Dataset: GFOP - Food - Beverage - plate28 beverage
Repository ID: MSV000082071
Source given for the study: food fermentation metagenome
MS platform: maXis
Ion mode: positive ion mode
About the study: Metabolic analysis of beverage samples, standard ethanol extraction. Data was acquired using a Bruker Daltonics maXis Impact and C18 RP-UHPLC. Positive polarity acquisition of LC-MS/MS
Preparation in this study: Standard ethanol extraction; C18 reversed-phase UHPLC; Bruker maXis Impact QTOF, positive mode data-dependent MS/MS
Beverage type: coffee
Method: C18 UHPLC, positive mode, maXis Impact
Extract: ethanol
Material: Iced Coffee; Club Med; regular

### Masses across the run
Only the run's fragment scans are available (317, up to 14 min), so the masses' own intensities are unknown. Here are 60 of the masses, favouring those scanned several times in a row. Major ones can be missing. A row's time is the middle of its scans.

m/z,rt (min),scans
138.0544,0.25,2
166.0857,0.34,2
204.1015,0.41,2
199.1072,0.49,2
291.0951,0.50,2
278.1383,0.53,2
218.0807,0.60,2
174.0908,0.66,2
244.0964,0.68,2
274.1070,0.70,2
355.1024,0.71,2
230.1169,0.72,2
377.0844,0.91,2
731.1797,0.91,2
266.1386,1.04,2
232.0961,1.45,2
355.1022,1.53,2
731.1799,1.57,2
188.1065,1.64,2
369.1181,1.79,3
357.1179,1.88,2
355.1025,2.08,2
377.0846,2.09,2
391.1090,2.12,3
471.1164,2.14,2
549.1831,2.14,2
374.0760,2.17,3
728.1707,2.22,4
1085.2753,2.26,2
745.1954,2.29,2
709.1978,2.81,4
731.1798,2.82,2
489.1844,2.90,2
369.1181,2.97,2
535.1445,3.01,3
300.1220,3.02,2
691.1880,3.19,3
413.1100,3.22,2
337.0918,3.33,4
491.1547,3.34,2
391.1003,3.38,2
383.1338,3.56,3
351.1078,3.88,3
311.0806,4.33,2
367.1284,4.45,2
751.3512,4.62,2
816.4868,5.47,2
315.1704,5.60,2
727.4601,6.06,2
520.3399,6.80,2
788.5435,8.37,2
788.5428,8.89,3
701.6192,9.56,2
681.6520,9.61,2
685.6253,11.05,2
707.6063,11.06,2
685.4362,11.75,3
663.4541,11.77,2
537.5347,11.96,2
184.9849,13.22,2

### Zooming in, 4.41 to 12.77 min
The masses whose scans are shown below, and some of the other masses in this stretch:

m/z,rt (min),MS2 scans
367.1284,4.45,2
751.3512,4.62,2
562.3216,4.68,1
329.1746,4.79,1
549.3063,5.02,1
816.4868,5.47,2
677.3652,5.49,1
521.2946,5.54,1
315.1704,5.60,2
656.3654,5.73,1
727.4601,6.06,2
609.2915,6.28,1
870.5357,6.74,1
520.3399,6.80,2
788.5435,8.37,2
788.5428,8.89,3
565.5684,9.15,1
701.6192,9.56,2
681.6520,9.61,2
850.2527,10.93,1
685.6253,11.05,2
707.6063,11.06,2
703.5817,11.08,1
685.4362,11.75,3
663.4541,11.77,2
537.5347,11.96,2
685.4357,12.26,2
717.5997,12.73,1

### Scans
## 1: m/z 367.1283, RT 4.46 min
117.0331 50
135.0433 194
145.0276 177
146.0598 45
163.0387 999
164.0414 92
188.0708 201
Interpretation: N-Caffeoyltryptophan, C20H18N2O5, [M+H]+, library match (level 2). SMILES O=C(C=Cc1ccc(O)c(O)c1)NC(Cc1c[nH]c2ccccc12)C(=O)O. Compound class: Carboxylic acids and derivatives.
Peak formulas, by exact mass:
m/z 117.0331 C8H5O+
m/z 135.0433 C8H7O2+ (*C=Cc1ccc(O)c(O)c1)
m/z 145.0276 C9H5O2+
m/z 146.0598 C9H8NO+
m/z 163.0387 C9H7O3+ caffeoyl acylium
m/z 188.0708 C11H10NO2+ (*C(Cc1c[nH]c2ccccc12)C(=O)O)

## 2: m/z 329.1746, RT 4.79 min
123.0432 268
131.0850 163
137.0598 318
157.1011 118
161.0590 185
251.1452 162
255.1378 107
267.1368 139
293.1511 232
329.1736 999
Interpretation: C20H25O4+; most likely C20H24O4 as [M+H]+. No structure assigned.
Peak formulas, by exact mass:
m/z 123.0432 C7H7O2+
m/z 131.0850 C10H11+
m/z 137.0598 C8H9O2+
m/z 157.1011 C12H13+
m/z 161.0590 C10H9O2+
m/z 255.1378 C17H19O2+ loss of C3H6O2
m/z 267.1368 C18H19O2+ loss of C2H6O2
m/z 293.1511 C20H21O2+ loss of 2 H2O
m/z 329.1736 precursor

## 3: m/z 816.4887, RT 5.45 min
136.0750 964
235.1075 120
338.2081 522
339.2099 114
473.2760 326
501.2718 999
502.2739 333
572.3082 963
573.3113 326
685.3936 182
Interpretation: C41H66N7O10+; most likely C41H65N7O10 as [M+H]+. No structure assigned.
Peak formulas, by exact mass:
m/z 136.0750 C8H10NO+
m/z 235.1075 C12H15N2O3+
m/z 501.2718 C26H37N4O6+
m/z 572.3082 C29H42N5O7+

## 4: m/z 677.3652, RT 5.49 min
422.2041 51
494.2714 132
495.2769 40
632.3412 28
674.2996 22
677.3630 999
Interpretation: Tentative composition C34H50N6NaO7+.
Peak formulas, by exact mass:
m/z 494.2714 C25H37N5NaO4+
m/z 632.3412 C33H47N5NaO6+ loss of CH3NO
m/z 677.3630 precursor

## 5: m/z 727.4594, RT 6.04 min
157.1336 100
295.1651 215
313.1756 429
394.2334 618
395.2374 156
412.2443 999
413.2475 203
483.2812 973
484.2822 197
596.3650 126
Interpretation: Small ions: 157.1336 C8H17N2O+.

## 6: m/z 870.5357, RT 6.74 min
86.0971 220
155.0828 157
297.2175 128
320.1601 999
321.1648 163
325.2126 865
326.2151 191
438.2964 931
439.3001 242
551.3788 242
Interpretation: Tentative composition C45H72N7O10+.
Peak formulas, by exact mass:
m/z 86.0971 C5H12N+
m/z 297.2175 C16H29N2O3+

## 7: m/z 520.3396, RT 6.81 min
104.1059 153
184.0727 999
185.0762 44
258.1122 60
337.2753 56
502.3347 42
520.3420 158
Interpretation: Level 3: LPC 18:2 | C26H50NO7P | [M+H]+.
Peak formulas, by exact mass:
m/z 104.1059 C5H14NO+
m/z 184.0727 C5H15NO4P+
m/z 258.1122 C15H16NO3+
m/z 520.3420 precursor

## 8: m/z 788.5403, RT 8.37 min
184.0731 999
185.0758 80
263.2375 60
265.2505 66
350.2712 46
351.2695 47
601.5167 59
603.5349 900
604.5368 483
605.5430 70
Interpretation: Lipid: PS 36:2 (C42H78NO10P, [M+H]+).
Peak formulas, by exact mass:
m/z 263.2375 C18H31O+
m/z 265.2505 C18H33O+
m/z 351.2695 C25H35O+
m/z 601.5167 C39H69O4+
m/z 603.5349 C39H71O4+

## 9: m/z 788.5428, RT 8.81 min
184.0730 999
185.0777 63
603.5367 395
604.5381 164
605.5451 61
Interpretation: phosphatidylserine; PS 36:2; C42H78NO10P; [M+H]+. Sum composition; the individual chains are not resolved.
Peak formulas, by exact mass:
m/z 603.5367 C39H71O4+
m/z 605.5451 C39H73O4+

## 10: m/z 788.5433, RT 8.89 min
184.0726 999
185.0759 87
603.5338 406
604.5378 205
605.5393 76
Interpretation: Fragments are those of a phosphatidylserine. Mass fits PS 36:2, C42H78NO10P, as [M+H]+.
Peak formulas, by exact mass:
m/z 603.5338 C39H71O4+
m/z 604.5378 C35H75NO4P+

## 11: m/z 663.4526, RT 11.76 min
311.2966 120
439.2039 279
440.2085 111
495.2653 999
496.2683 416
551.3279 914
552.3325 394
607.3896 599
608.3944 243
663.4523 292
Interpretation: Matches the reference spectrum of Tris(2,4-di-tert-butylphenyl)phosphate. Formula C42H63O4P, ion [M+H]+, structure CC(C)(C)c1ccc(OP(=O)(Oc2ccc(C(C)(C)C)cc2C(C)(C)C)Oc2ccc(C(C)(C)C)cc2C(C)(C)C)c(C(C)(C)C)c1. Belongs to Organic acids and derivatives / Organic phosphoric acids and derivatives.
Peak formulas, by exact mass:
m/z 439.2039 C26H32O4P+
m/z 495.2653 C30H40O4P+
m/z 551.3279 C34H48O4P+
m/z 607.3896 C38H56O4P+ loss of C4H8
m/z 663.4523 precursor

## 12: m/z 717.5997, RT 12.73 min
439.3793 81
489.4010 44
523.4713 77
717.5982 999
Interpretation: Tentative composition C43H82NaO6+.
Peak formulas, by exact mass:
m/z 439.3793 C27H51O4+
m/z 717.5982 precursor

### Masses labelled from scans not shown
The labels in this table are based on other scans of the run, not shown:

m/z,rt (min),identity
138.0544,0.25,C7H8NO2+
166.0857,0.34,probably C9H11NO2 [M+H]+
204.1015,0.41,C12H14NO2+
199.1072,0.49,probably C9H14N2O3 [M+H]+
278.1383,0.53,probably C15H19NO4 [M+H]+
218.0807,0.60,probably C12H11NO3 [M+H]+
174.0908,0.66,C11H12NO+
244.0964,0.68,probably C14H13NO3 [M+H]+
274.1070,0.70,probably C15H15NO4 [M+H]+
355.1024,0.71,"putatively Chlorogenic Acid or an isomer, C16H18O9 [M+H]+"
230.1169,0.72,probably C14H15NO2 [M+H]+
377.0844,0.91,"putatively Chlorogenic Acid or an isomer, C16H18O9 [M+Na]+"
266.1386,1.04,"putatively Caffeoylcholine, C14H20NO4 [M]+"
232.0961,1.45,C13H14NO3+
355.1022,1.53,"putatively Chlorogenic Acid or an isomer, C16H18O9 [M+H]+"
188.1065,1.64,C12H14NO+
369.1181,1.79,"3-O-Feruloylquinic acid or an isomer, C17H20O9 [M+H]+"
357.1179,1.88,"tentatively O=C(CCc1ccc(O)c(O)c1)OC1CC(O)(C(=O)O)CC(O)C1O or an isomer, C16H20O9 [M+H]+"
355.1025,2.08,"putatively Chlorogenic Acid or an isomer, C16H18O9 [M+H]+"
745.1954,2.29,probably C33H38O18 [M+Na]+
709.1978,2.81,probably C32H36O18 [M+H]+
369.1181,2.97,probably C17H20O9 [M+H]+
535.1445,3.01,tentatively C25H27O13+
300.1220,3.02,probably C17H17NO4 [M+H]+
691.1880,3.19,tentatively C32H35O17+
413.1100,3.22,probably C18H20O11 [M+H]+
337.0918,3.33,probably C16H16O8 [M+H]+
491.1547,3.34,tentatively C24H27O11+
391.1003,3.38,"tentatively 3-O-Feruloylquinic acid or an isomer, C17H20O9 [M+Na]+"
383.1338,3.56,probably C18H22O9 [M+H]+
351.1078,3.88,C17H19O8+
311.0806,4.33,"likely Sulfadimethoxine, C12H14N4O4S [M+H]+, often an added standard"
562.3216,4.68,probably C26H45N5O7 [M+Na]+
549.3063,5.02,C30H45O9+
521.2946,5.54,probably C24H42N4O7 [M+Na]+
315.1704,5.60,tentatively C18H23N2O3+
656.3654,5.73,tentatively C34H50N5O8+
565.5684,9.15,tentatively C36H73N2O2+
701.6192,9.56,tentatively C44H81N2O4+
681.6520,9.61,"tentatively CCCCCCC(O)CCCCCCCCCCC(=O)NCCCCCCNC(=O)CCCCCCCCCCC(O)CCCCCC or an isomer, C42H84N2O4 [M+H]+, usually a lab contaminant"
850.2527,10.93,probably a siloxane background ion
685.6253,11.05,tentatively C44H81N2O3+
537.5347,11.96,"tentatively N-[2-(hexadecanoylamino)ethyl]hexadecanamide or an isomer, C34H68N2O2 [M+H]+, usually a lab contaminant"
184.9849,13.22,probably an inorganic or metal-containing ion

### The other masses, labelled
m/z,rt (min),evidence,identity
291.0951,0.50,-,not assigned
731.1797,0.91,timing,probably [2M+Na]+ of the molecule that gives 377.0844 (putatively Chlorogenic Acid or an isomer)
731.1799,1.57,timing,probably [2M+Na]+ of the molecule that gives 355.1022 (putatively Chlorogenic Acid or an isomer)
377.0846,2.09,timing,probably [M+Na]+ of the molecule that gives 355.1025 (putatively Chlorogenic Acid or an isomer)
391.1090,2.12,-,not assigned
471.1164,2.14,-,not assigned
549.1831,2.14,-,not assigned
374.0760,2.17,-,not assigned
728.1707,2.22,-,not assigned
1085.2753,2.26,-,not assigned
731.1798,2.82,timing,probably [M+Na]+ of the molecule that gives 709.1978 (C32H36O18)
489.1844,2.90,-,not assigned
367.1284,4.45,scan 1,"putatively N-Caffeoyltryptophan, C20H18N2O5 [M+H]+"
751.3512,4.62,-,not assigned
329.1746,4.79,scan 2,probably C20H24O4 [M+H]+
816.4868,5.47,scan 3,probably C41H65N7O10 [M+H]+
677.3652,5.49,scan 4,tentatively C34H50N6NaO7+
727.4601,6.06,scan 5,not assigned
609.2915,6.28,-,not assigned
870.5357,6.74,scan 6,tentatively C45H72N7O10+
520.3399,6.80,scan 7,"LPC 18:2, C26H50NO7P [M+H]+"
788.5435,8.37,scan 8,"PS 36:2, C42H78NO10P [M+H]+"
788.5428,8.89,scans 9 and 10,"PS 36:2, C42H78NO10P [M+H]+"
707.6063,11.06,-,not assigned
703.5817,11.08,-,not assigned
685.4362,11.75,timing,"probably [M+Na]+ of the molecule that gives 663.4541 (putatively Tris(2,4-di-tert-butylphenyl)phosphate), usually a lab contaminant"
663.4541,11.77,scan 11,"putatively Tris(2,4-di-tert-butylphenyl)phosphate, C42H63O4P [M+H]+, usually a lab contaminant"
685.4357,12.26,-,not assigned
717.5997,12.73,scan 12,tentatively C43H82NaO6+

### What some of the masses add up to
- At 0.91 min, 2 masses probably come from one molecule, putatively Chlorogenic Acid or an isomer (C16H18O9): 377.0844 [M+Na]+ and 731.1797 [2M+Na]+.
- At 1.53 min, 2 masses probably come from one molecule, putatively Chlorogenic Acid or an isomer (C16H18O9): 355.1022 [M+H]+ and 731.1799 [2M+Na]+.
- At 2.08 min, 2 masses probably come from one molecule, putatively Chlorogenic Acid or an isomer (C16H18O9): 355.1025 [M+H]+ and 377.0846 [M+Na]+.
- At 2.81 min, 2 masses probably come from one molecule, C32H36O18: 709.1978 [M+H]+ and 731.1798 [M+Na]+.
- At 11.77 min, 2 masses probably come from one molecule, putatively Tris(2,4-di-tert-butylphenyl)phosphate (C42H63O4P), usually a lab contaminant: 663.4541 [M+H]+ and 685.4362 [M+Na]+.